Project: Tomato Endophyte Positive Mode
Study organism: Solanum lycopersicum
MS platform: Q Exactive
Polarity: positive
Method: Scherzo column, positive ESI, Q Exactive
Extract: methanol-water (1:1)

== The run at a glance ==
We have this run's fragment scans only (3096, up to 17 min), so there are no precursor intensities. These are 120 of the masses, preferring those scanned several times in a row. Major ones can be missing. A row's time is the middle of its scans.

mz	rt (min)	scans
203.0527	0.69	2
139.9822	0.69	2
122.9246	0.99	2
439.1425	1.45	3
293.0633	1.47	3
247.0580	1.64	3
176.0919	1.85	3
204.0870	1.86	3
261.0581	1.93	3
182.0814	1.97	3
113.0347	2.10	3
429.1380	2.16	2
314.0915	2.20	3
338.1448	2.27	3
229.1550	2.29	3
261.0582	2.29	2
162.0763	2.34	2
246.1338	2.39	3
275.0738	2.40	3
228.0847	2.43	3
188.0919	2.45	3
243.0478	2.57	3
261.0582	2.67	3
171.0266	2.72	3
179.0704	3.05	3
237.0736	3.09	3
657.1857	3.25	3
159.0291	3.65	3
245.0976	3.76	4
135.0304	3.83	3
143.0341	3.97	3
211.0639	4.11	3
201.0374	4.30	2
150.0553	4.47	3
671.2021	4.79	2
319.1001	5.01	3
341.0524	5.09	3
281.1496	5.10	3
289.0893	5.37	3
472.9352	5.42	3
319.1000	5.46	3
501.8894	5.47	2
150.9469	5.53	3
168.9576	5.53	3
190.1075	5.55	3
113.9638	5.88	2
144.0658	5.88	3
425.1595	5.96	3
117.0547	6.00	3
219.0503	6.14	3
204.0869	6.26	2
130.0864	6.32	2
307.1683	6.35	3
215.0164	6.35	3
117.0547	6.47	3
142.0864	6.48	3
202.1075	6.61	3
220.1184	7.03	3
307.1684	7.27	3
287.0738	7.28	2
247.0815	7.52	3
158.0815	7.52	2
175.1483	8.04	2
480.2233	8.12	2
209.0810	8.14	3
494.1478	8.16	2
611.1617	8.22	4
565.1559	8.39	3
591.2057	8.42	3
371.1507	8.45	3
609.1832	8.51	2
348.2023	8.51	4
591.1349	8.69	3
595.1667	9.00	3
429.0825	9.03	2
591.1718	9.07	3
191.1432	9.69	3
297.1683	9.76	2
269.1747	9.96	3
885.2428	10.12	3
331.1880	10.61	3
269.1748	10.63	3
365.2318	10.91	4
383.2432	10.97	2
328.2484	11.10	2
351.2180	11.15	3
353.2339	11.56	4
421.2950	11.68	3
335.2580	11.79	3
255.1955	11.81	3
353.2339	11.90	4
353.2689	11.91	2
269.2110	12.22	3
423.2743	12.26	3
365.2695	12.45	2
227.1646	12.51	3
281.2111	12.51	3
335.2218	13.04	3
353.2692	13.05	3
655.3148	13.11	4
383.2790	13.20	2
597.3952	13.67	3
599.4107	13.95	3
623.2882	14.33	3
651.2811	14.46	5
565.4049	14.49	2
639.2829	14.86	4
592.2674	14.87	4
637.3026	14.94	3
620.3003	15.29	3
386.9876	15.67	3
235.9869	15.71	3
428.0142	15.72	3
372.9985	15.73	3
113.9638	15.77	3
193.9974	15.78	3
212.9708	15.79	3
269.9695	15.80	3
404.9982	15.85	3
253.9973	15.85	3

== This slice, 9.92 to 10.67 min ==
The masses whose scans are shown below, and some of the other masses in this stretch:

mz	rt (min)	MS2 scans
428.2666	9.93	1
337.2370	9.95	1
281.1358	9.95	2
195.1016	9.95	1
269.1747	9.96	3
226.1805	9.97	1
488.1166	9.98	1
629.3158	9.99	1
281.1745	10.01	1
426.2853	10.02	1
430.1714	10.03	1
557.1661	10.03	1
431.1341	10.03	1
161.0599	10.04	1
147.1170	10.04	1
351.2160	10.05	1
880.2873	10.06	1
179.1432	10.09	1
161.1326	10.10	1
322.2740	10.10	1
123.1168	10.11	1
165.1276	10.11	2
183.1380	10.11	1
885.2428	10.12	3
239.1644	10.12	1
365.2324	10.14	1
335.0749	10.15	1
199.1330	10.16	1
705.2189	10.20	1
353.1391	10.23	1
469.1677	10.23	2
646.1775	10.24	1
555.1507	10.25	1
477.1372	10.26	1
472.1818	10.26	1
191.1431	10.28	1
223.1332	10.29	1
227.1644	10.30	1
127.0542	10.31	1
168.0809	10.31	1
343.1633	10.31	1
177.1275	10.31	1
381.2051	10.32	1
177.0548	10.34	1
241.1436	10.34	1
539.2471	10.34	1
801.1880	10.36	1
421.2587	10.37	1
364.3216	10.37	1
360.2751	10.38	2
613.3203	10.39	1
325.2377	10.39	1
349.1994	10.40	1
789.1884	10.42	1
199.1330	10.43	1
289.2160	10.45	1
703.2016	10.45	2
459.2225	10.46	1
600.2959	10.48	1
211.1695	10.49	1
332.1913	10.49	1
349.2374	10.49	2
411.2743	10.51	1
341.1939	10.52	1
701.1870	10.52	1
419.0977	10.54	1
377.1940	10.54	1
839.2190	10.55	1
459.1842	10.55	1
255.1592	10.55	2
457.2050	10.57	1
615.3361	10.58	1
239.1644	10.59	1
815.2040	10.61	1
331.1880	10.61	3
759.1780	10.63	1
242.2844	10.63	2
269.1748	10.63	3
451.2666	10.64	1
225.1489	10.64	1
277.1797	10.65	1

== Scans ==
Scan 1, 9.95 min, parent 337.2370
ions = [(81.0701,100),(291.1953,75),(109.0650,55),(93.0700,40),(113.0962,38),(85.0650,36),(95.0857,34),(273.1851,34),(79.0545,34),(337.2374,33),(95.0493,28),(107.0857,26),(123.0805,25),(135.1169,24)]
The ion is C20H33O4+.
Annotated peaks:
m/z 337.2374 C20H33O4+ precursor
m/z 291.1953 C18H27O3+ (C2H6O lost)
m/z 273.1851 C18H25O2+
m/z 135.1169 C10H15+
m/z 123.0805 C8H11O+
m/z 113.0962 C7H13O+
m/z 109.0650 C7H9O+
m/z 107.0857 C8H11+
m/z 95.0857 C7H11+
m/z 95.0493 C6H7O+
m/z 93.0700 C7H9+
m/z 85.0650 C5H9O+
m/z 81.0701 C6H9+
m/z 79.0545 C6H7+

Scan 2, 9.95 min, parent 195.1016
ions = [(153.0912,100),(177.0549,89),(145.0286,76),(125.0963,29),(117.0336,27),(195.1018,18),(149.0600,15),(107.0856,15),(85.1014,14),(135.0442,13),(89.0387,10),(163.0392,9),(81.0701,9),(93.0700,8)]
The ion is C11H15O3+.
Annotated peaks:
m/z 195.1018 C11H15O3+ precursor
m/z 153.0912 C9H13O2+ (C2H2O lost)
m/z 149.0600 C9H9O2+ (C2H6O lost)
m/z 135.0442 C8H7O2+ (C3H8O lost)
m/z 125.0963 C8H13O+ (C3H2O2 lost)
m/z 117.0336 C8H5O+
m/z 107.0856 C8H11+ (C3H4O3 lost)
m/z 93.0700 C7H9+ (C4H6O3 lost)
m/z 89.0387 C7H5+ (C4H10O3 lost)
m/z 81.0701 C6H9+ (C5H6O3 lost)

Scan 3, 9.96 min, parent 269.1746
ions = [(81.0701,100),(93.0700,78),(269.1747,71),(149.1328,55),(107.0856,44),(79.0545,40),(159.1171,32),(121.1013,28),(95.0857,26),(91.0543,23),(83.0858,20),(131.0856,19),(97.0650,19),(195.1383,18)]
The ion is C15H25O4+.
Annotated peaks:
m/z 269.1747 C15H25O4+ precursor
m/z 195.1383 C12H19O2+ (C3H6O2 lost)
m/z 159.1171 C12H15+
m/z 149.1328 C11H17+ (C4H8O4 lost)
m/z 131.0856 C10H11+
m/z 121.1013 C9H13+ (C6H12O4 lost)
m/z 107.0856 C8H11+ (C7H14O4 lost)
m/z 97.0650 C6H9O+ (C9H16O3 lost)
m/z 95.0857 C7H11+ (C8H14O4 lost)
m/z 93.0700 C7H9+ (C8H16O4 lost)
m/z 91.0543 C7H7+ (C8H18O4 lost)
m/z 83.0858 C6H11+ (C9H14O4 lost)
m/z 81.0701 C6H9+ (C9H16O4 lost)
m/z 79.0545 C6H7+ (C9H18O4 lost)

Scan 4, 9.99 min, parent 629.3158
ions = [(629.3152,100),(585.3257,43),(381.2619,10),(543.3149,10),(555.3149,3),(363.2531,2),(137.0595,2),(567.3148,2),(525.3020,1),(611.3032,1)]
Ion formula probably C31H49O13+. This ion alone may not settle the call.
Annotated peaks:
m/z 629.3152 C31H49O13+ precursor
m/z 585.3257 C30H49O11+ (CO2 lost)
m/z 363.2531 C22H35O4+
m/z 137.0595 C8H9O2+

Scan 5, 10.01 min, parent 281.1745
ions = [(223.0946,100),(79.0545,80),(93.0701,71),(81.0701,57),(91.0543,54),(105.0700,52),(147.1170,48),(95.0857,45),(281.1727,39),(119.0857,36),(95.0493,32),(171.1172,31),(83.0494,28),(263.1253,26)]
The ion is C16H25O4+.
Annotated peaks:
m/z 281.1727 C16H25O4+ precursor
m/z 171.1172 C13H15+
m/z 147.1170 C11H15+ (C5H10O4 lost)
m/z 119.0857 C9H11+ (C7H14O4 lost)
m/z 105.0700 C8H9+ (C8H16O4 lost)
m/z 95.0857 C7H11+ (C9H14O4 lost)
m/z 95.0493 C6H7O+ (C10H18O3 lost)
m/z 93.0701 C7H9+ (C9H16O4 lost)
m/z 91.0543 C7H7+ (C9H18O4 lost)
m/z 83.0494 C5H7O+ (C11H18O3 lost)
m/z 81.0701 C6H9+
m/z 79.0545 C6H7+

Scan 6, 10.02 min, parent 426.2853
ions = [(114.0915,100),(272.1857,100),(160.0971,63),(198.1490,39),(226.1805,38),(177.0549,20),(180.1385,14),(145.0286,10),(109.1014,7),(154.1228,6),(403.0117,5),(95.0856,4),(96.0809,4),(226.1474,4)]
Likely formula C23H39NO6 ([M+H]+, ion C23H40NO6+). This scan alone may not settle the call.
Annotated peaks:
m/z 272.1857 C14H26NO4+ (C9H14O2 lost)
m/z 226.1805 C13H24NO2+
m/z 198.1490 C11H20NO2+
m/z 180.1385 C11H18NO+
m/z 177.0549 C10H9O3+
m/z 160.0971 C7H14NO3+
m/z 154.1228 C9H16NO+
m/z 145.0286 C9H5O2+
m/z 114.0915 C6H12NO+
m/z 109.1014 C8H13+
m/z 96.0809 C6H10N+
m/z 95.0856 C7H11+

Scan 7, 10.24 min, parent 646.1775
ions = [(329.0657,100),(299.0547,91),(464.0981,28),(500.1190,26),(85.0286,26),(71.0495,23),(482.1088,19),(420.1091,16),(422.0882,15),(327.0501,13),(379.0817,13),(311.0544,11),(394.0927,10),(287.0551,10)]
Likely formula C30H31NO15 ([M+H]+, ion C30H32NO15+).
Annotated peaks:
m/z 500.1190 C24H22NO11+ (C6H10O4 lost)
m/z 482.1088 C24H20NO10+ (C6H12O5 lost)
m/z 464.0981 C24H18NO9+ (C6H14O6 lost)
m/z 422.0882 C22H16NO8+
m/z 420.1091 C23H18NO7+
m/z 394.0927 C21H16NO7+
m/z 379.0817 C21H15O7+
m/z 329.0657 C17H13O7+
m/z 327.0501 C17H11O7+
m/z 311.0544 C17H11O6+
m/z 299.0547 C16H11O6+
m/z 287.0551 C15H11O6+
m/z 85.0286 C4H5O2+
m/z 71.0495 C4H7O+

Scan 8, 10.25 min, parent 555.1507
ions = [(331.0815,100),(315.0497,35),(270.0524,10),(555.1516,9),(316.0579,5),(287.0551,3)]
Formula candidates: C28H27O12+, score 0.81. If right, neutral C28H26O12, [M+H]+. Under C28H27O12+: assigned ions: 331.0815 C17H15O7+, 315.0497 C16H11O7+.

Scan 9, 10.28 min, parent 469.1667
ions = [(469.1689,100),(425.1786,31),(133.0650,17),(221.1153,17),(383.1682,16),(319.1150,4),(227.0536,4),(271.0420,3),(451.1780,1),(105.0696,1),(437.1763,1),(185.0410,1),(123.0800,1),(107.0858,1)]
Likely formula C20H30O11 ([M+Na]+, ion C20H30NaO11+).
Annotated peaks:
m/z 469.1689 C20H30NaO11+ precursor
m/z 425.1786 C19H30NaO9+ (CO2 lost)
m/z 383.1682 C17H28NaO8+ (C3H2O3 lost)
m/z 319.1150 C15H20NaO6+ (C5H10O5 lost)
m/z 271.0420 C9H12NaO8+ (C11H18O3 lost)
m/z 227.0536 C8H12NaO6+
m/z 221.1153 C11H18NaO3+
m/z 133.0650 C9H9O+
m/z 105.0696 C8H9+

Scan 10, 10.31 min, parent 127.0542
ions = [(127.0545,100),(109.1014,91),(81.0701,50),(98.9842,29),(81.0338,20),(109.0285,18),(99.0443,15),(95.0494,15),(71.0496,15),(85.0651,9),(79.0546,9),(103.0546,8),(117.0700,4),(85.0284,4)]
Ion formula probably C10H7+. This scan alone may not settle the call. Much of the strong signal is not assigned to this ion.

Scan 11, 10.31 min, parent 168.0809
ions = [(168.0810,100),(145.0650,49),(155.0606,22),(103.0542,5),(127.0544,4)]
Ion formula probably C12H10N+. This ion alone may not settle the call.

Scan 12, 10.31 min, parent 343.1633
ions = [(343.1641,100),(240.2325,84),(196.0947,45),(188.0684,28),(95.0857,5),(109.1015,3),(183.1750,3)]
Likely formula C17H24N2O4 ([M+Na]+, ion C17H24N2NaO4+).

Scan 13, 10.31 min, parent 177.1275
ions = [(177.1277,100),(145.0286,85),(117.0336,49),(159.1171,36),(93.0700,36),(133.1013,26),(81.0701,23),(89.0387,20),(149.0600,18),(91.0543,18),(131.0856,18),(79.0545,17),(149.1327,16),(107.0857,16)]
The ion is C12H17O+.
Annotated peaks:
m/z 177.1277 C12H17O+ precursor
m/z 159.1171 C12H15+ (H2O lost)
m/z 149.1327 C11H17+ (CO lost)
m/z 133.1013 C10H13+ (C2H4O lost)
m/z 131.0856 C10H11+ (C2H6O lost)
m/z 107.0857 C8H11+ (C4H6O lost)
m/z 93.0700 C7H9+ (C5H8O lost)
m/z 91.0543 C7H7+ (C5H10O lost)
m/z 89.0387 C7H5+ (C5H12O lost)
m/z 81.0701 C6H9+ (C6H8O lost)
m/z 79.0545 C6H7+ (C6H10O lost)

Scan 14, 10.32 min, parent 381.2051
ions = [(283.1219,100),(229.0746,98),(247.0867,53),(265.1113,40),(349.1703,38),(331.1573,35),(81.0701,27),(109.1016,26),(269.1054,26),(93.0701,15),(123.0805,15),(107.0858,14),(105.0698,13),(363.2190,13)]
Likely metal adduct ion.

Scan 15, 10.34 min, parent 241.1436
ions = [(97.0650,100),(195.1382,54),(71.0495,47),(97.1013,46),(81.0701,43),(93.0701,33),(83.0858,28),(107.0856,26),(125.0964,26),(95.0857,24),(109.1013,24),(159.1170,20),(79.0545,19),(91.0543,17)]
A weak lead: FA 13:3;O2, C13H20O4, [M+H]+.
Annotated peaks:
m/z 195.1382 C12H19O2+ (CH2O2 lost)
m/z 159.1170 C12H15+
m/z 125.0964 C8H13O+ (C5H8O3 lost)
m/z 109.1013 C8H13+ (C5H8O4 lost)
m/z 107.0856 C8H11+ (C5H10O4 lost)
m/z 97.1013 C7H13+ (C6H8O4 lost)
m/z 97.0650 C6H9O+ (C7H12O3 lost)
m/z 95.0857 C7H11+ (C6H10O4 lost)
m/z 93.0701 C7H9+ (C6H12O4 lost)
m/z 91.0543 C7H7+ (C6H14O4 lost)
m/z 83.0858 C6H11+ (C7H10O4 lost)
m/z 81.0701 C6H9+ (C7H12O4 lost)
m/z 79.0545 C6H7+ (C7H14O4 lost)
m/z 71.0495 C4H7O+ (C9H14O3 lost)

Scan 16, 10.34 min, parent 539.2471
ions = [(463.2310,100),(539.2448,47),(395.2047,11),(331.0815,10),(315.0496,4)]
Ion formula probably C25H40NaO11+.
Annotated peaks:
m/z 539.2448 C25H40NaO11+ precursor
m/z 463.2310 C23H36NaO8+ (C2H4O3 lost)
m/z 395.2047 C19H32NaO7+ (C6H8O4 lost)

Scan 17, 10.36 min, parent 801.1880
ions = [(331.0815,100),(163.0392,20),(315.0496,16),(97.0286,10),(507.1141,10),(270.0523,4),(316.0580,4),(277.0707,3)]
Likely formula C37H36O20 ([M+H]+, ion C37H37O20+). Likely class: Flavonoids.
Annotated peaks:
m/z 507.1141 C23H23O13+
m/z 331.0815 C17H15O7+
m/z 315.0496 C16H11O7+
m/z 163.0392 C9H7O3+
m/z 97.0286 C5H5O2+
Structure candidates for C37H36O20 [M+H]+, most likely first:
COc1cc(-c2cc(=O)c3c(O)cc(OC4OC(C(=O)O)C(O)C(O)C4OC4OCC(O)(COC(=O)C=Cc5ccc(O)c(O)c5)C4O)cc3o2)cc(OC)c1O (in silico) 0.11
other 0.89

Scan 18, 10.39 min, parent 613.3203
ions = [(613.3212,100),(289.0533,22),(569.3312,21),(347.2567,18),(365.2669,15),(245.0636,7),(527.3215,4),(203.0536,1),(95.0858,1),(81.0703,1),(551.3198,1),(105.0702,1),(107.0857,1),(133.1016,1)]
Likely formula C29H50O12 ([M+Na]+, ion C29H50NaO12+).
Annotated peaks:
m/z 613.3212 C29H50NaO12+ precursor
m/z 569.3312 C28H50NaO10+ (CO2 lost)
m/z 551.3198 C28H48NaO9+ (CH2O3 lost)
m/z 365.2669 C20H38NaO4+
m/z 347.2567 C20H36NaO3+
m/z 289.0533 C9H14NaO9+
m/z 245.0636 C8H14NaO7+
m/z 203.0536 C6H12NaO6+
m/z 133.1016 C10H13+
m/z 107.0857 C8H11+
m/z 105.0702 C8H9+
m/z 95.0858 C7H11+
m/z 81.0703 C6H9+

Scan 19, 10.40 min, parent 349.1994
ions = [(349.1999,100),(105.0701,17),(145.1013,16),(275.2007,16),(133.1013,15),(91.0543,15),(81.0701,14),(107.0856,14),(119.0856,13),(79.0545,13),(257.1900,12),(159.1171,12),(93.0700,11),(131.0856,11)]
Likely formula C18H30O5 ([M+Na]+, ion C18H30NaO5+).
Annotated peaks:
m/z 349.1999 C18H30NaO5+ precursor
m/z 275.2007 C18H27O2+
m/z 257.1900 C18H25O+
m/z 159.1171 C12H15+
m/z 145.1013 C11H13+
m/z 133.1013 C10H13+
m/z 131.0856 C10H11+
m/z 119.0856 C9H11+
m/z 107.0856 C8H11+
m/z 105.0701 C8H9+
m/z 93.0700 C7H9+
m/z 91.0543 C7H7+
m/z 81.0701 C6H9+
m/z 79.0545 C6H7+

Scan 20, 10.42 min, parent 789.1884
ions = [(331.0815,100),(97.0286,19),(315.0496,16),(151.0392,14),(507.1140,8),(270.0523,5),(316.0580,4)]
Likely formula C36H36O20 ([M+H]+, ion C36H37O20+).
Annotated peaks:
m/z 507.1140 C23H23O13+
m/z 331.0815 C17H15O7+
m/z 315.0496 C16H11O7+
m/z 151.0392 C8H7O3+
m/z 97.0286 C5H5O2+

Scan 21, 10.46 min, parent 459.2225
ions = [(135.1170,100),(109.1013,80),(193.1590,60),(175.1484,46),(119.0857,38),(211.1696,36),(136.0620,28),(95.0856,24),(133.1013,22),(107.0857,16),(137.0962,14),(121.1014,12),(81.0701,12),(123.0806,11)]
[M+H]+ of C22H34O10; a weak lead is CC1=CC(=O)CC(C)(C)C1CCC(C)OC1OC(COC(=O)CC(=O)O)C(O)C(O)C1O or something close to it. Likely class: Fatty Acyls.
Annotated peaks:
m/z 211.1696 C13H23O2+
m/z 193.1590 C13H21O+
m/z 175.1484 C13H19+
m/z 137.0962 C9H13O+
m/z 135.1170 C10H15+
m/z 133.1013 C10H13+
m/z 123.0806 C8H11O+
m/z 121.1014 C9H13+
m/z 119.0857 C9H11+
m/z 109.1013 C8H13+
m/z 107.0857 C8H11+
m/z 95.0856 C7H11+
m/z 81.0701 C6H9+
Structure candidates for C22H34O10 [M+H]+, most likely first:
CC1=CC(=O)CC(C)(C)C1CCC(C)OC1OC(COC(=O)CC(=O)O)C(O)C(O)C1O 0.40
other 0.60

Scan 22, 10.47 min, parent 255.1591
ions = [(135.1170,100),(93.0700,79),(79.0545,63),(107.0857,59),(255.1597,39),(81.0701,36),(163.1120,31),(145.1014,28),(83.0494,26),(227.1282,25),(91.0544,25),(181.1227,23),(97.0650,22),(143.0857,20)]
Likely formula C14H22O4 ([M+H]+, ion C14H23O4+).
Annotated peaks:
m/z 255.1597 C14H23O4+ precursor
m/z 227.1282 C12H19O4+ (C2H4 lost)
m/z 181.1227 C11H17O2+ (C3H6O2 lost)
m/z 163.1120 C11H15O+ (C3H8O3 lost)
m/z 145.1014 C11H13+
m/z 143.0857 C11H11+
m/z 135.1170 C10H15+ (C4H8O4 lost)
m/z 107.0857 C8H11+ (C6H12O4 lost)
m/z 97.0650 C6H9O+ (C8H14O3 lost)
m/z 93.0700 C7H9+ (C7H14O4 lost)
m/z 91.0544 C7H7+ (C7H16O4 lost)
m/z 83.0494 C5H7O+ (C9H16O3 lost)
m/z 81.0701 C6H9+ (C8H14O4 lost)
m/z 79.0545 C6H7+ (C8H16O4 lost)

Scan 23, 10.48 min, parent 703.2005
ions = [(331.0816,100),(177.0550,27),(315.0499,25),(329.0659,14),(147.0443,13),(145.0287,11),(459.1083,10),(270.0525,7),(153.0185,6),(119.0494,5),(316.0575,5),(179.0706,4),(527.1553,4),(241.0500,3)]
Ion formula probably C37H35O14+.
Annotated peaks:
m/z 527.1553 C27H27O11+ (C10H8O3 lost)
m/z 459.1083 C26H19O8+
m/z 331.0816 C17H15O7+
m/z 329.0659 C17H13O7+
m/z 315.0499 C16H11O7+
m/z 179.0706 C10H11O3+
m/z 177.0550 C10H9O3+
m/z 153.0185 C7H5O4+
m/z 147.0443 C9H7O2+
m/z 145.0287 C9H5O2+
m/z 119.0494 C8H7O+

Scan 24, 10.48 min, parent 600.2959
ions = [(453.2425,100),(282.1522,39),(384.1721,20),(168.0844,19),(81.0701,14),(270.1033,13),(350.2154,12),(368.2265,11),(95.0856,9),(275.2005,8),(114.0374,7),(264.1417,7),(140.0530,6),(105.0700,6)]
Ion formula probably C28H46N3O9S+. This ion alone may not settle the call.
Annotated peaks:
m/z 453.2425 C23H37N2O5S+ (C5H9NO4 lost)
m/z 384.1721 C18H28N2O5S+•
m/z 368.2265 C20H34NO3S+
m/z 350.2154 C20H32NO2S+
m/z 282.1522 C15H24NO2S+
m/z 275.2005 C18H27O2+
m/z 270.1033 C18H12N3+
m/z 264.1417 C15H22NOS+
m/z 168.0844 C9H14NS+
m/z 140.0530 C7H10NS+
m/z 114.0374 C5H8NS+
m/z 105.0700 C8H9+
m/z 95.0856 C7H11+
m/z 81.0701 C6H9+

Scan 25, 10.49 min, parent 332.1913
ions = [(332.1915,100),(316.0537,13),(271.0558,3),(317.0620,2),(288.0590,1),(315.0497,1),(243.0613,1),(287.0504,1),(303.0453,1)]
Ion formula probably C18H28NaO4+. The selected precursor is its M+1 isotope peak.

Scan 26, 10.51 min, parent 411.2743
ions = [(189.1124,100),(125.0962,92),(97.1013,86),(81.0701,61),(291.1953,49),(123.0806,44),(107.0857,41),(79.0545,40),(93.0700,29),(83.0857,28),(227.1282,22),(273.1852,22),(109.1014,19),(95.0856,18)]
Ion formula probably C23H39O6+.
Annotated peaks:
m/z 291.1953 C18H27O3+ (C5H12O3 lost)
m/z 227.1282 C12H19O4+ (C11H20O2 lost)
m/z 189.1124 C9H17O4+
m/z 125.0962 C8H13O+
m/z 123.0806 C8H11O+
m/z 109.1014 C8H13+
m/z 107.0857 C8H11+
m/z 97.1013 C7H13+
m/z 95.0856 C7H11+
m/z 93.0700 C7H9+
m/z 83.0857 C6H11+
m/z 81.0701 C6H9+
m/z 79.0545 C6H7+

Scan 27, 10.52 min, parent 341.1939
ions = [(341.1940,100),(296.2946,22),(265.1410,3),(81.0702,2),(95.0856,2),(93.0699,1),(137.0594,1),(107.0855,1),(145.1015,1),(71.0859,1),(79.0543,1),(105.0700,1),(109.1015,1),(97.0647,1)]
Fragments with one fitting formula: 107.0855 C8H11+, 95.0856 C7H11+, 93.0699 C7H9+, 81.0702 C6H9+.

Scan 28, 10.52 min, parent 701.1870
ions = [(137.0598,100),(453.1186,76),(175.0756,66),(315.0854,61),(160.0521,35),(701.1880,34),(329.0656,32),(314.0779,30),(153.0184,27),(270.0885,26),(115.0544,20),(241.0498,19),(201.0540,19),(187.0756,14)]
Likely formula C37H32O14 ([M+H]+, ion C37H33O14+).
Annotated peaks:
m/z 701.1880 C37H33O14+ precursor
m/z 453.1186 C24H21O9+
m/z 329.0656 C17H13O7+
m/z 314.0779 C17H14O6+•
m/z 270.0885 C16H14O4+•
m/z 241.0498 C14H9O4+
m/z 201.0540 C12H9O3+
m/z 187.0756 C12H11O2+
m/z 175.0756 C11H11O2+
m/z 160.0521 C10H8O2+•
m/z 153.0184 C7H5O4+
m/z 137.0598 C8H9O2+
m/z 115.0544 C9H7+

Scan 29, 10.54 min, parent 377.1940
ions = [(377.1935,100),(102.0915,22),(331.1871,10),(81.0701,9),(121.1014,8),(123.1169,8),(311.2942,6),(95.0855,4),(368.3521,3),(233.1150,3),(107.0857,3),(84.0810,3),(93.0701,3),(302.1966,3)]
Fragments with one fitting formula: 123.1169 C9H15+, 121.1014 C9H13+, 107.0857 C8H11+, 102.0915 C5H12NO+, 95.0855 C7H11+, 93.0701 C7H9+, 84.0810 C5H10N+, 81.0701 C6H9+. Possible markers: 84.0810 (lysine or pipecolate immonium).

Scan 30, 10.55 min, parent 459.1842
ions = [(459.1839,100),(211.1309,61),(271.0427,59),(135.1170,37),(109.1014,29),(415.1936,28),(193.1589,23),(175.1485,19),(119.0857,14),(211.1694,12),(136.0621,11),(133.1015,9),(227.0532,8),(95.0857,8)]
Ion formula probably C19H32NaO11+.
Annotated peaks:
m/z 459.1839 C19H32NaO11+ precursor
m/z 415.1936 C18H32NaO9+ (CO2 lost)
m/z 271.0427 C9H12NaO8+ (C10H20O3 lost)
m/z 227.0532 C8H12NaO6+
m/z 211.1694 C13H23O2+
m/z 211.1309 C10H20NaO3+
m/z 193.1589 C13H21O+
m/z 175.1485 C13H19+
m/z 135.1170 C10H15+
m/z 133.1015 C10H13+
m/z 119.0857 C9H11+
m/z 109.1014 C8H13+
m/z 95.0857 C7H11+

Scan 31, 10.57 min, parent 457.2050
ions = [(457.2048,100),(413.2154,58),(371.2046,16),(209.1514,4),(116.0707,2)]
Precursor loses CO2 to 413.2154, C3H2O3 to 371.2046.

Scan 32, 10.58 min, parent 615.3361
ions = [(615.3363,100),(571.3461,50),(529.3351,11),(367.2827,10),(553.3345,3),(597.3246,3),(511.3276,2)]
Likely formula C29H52O12 ([M+Na]+, ion C29H52NaO12+).
Annotated peaks:
m/z 615.3363 C29H52NaO12+ precursor
m/z 597.3246 C29H50NaO11+ (H2O lost)
m/z 571.3461 C28H52NaO10+ (CO2 lost)
m/z 553.3345 C28H50NaO9+ (CH2O3 lost)
m/z 529.3351 C26H50NaO9+ (C3H2O3 lost)
m/z 511.3276 C28H47O8+
m/z 367.2827 C20H40NaO4+

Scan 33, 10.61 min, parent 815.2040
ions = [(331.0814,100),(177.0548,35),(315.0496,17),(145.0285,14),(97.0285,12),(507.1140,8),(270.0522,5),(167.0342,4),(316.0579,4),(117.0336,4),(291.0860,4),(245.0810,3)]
C38H38O20, [M+H]+: COc1cc(-c2cc(=O)c3c(O)cc(OC4OC(C(=O)O)C(O)C(O)C4OC4OC(COC(=O)C=Cc5ccc(O)cc5)C(O)C(O)C4O)cc3o2)cc(OC)c1O or an isomer (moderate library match).
Annotated peaks:
m/z 507.1140 C23H23O13+
m/z 331.0814 C17H15O7+
m/z 315.0496 C16H11O7+
m/z 291.0860 C15H15O6+
m/z 177.0548 C10H9O3+

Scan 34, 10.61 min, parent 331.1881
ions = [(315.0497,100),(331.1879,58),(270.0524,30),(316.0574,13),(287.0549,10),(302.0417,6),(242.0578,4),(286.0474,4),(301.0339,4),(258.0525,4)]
The ion is C18H28NaO4+. This scan alone may not settle the call.

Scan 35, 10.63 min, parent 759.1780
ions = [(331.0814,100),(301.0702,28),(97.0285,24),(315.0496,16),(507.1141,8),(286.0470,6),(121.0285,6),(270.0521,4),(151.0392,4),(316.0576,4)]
Formula C35H34O19 ([M+H]+), rings plus double bonds: 19. No structure assigned.
Annotated peaks:
m/z 507.1141 C23H23O13+
m/z 331.0814 C17H15O7+
m/z 315.0496 C16H11O7+
m/z 301.0702 C16H13O6+
m/z 151.0392 C8H7O3+
m/z 121.0285 C7H5O2+
m/z 97.0285 C5H5O2+

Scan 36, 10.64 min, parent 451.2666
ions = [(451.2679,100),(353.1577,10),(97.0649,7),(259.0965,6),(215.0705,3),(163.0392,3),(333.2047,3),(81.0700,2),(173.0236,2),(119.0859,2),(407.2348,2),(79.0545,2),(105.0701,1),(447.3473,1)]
Fragments with one fitting formula: 119.0859 C9H11+, 105.0701 C8H9+, 97.0649 C6H9O+, 81.0700 C6H9+, 79.0545 C6H7+. Formula candidates: C23H40NaO7+, score 0.14.

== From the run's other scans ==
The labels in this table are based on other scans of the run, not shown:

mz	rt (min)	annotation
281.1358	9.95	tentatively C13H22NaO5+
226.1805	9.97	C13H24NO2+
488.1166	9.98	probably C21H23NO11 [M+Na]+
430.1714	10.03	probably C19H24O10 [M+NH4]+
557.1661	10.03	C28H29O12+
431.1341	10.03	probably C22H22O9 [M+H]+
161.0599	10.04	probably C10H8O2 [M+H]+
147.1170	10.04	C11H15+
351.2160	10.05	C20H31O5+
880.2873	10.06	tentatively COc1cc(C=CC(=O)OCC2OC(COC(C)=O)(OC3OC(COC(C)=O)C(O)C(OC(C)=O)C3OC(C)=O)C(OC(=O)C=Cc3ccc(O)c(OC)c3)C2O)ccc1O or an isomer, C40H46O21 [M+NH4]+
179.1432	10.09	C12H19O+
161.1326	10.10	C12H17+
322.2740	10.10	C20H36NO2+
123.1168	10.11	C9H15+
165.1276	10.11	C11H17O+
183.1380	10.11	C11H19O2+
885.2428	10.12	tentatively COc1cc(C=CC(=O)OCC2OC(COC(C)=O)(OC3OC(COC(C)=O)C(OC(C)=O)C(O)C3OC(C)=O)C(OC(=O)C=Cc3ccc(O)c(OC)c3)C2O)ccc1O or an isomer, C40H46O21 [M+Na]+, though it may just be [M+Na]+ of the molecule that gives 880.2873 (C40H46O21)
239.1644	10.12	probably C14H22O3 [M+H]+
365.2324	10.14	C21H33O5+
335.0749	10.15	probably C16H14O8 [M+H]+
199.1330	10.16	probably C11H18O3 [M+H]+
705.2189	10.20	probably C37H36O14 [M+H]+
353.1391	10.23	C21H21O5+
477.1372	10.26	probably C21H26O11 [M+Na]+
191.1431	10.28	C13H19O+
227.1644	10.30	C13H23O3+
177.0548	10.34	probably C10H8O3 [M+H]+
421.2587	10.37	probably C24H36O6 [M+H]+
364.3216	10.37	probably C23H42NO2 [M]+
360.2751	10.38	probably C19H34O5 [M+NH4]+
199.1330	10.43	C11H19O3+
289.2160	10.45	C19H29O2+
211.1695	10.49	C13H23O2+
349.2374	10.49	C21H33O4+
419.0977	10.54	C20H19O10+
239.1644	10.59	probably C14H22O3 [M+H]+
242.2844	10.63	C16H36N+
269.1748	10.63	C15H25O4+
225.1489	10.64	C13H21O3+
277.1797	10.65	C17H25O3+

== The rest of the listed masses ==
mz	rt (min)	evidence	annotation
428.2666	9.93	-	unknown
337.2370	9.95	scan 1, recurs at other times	C20H33O4+ (perhaps background, or a peak's tail)
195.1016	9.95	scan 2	C11H15O3+
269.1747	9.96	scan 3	C15H25O4+
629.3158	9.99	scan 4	tentatively C31H49O13+
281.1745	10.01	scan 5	C16H25O4+
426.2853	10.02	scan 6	probably C23H39NO6 [M+H]+
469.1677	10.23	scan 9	probably C20H30O11 [M+Na]+
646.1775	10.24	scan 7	probably C30H31NO15 [M+H]+
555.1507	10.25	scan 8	unknown
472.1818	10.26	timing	probably [M+NH4]+ of the molecule that gives 477.1372 (C21H26O11)
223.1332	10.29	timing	probably [M+H-H2O]+ of the molecule that gives 241.1436 (tentatively FA 13:3;O2)
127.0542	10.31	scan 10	tentatively C10H7+ (the spectrum may be mixed)
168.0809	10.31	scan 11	tentatively C12H10N+
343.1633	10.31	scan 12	probably C17H24N2O4 [M+Na]+
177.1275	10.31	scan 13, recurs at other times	C12H17O+ (perhaps background, or a peak's tail)
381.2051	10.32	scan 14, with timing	probably [M+K]+ of the molecule that gives 360.2751 (C19H34O5)
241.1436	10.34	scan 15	tentatively FA 13:3;O2, C13H20O4 [M+H]+
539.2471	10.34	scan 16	tentatively C25H40NaO11+
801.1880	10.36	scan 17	probably C37H36O20 [M+H]+
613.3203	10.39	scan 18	probably C29H50O12 [M+Na]+
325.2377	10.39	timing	probably [M+H-H2O]+ of the molecule that gives 360.2751 (C19H34O5)
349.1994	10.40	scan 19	probably C18H30O5 [M+Na]+
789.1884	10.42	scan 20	probably C36H36O20 [M+H]+
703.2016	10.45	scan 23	tentatively C37H35O14+
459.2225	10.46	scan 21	tentatively CC1=CC(=O)CC(C)(C)C1CCC(C)OC1OC(COC(=O)CC(=O)O)C(O)C(O)C1O or an isomer, C22H34O10 [M+H]+
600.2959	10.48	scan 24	tentatively C28H46N3O9S+
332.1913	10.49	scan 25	perhaps an isotope peak of C18H28NaO4+
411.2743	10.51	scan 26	tentatively C23H39O6+
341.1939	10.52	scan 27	unknown
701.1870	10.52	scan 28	probably C37H32O14 [M+H]+
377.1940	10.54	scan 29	unknown
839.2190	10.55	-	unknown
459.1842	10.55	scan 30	tentatively C19H32NaO11+
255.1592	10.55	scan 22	probably C14H22O4 [M+H]+
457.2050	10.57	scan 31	unknown
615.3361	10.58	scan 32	probably C29H52O12 [M+Na]+
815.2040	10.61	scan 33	tentatively COc1cc(-c2cc(=O)c3c(O)cc(OC4OC(C(=O)O)C(O)C(O)C4OC4OC(COC(=O)C=Cc5ccc(O)cc5)C(O)C(O)C4O)cc3o2)cc(OC)c1O or an isomer, C38H38O20 [M+H]+
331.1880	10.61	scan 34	probably C18H28NaO4+
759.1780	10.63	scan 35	probably C35H34O19 [M+H]+
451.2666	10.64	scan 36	unknown

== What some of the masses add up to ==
- At 10.26 min, 2 masses probably come from one molecule, C21H26O11: 477.1372 [M+Na]+ and 472.1818 [M+NH4]+.
- At 10.34 min, 2 masses probably come from one molecule, tentatively FA 13:3;O2 (C13H20O4): 241.1436 [M+H]+ and 223.1332 [M+H-H2O]+.
- At 10.38 min, 3 masses probably come from one molecule, C19H34O5: 360.2751 [M+NH4]+, 381.2051 [M+K]+ and 325.2377 [M+H-H2O]+.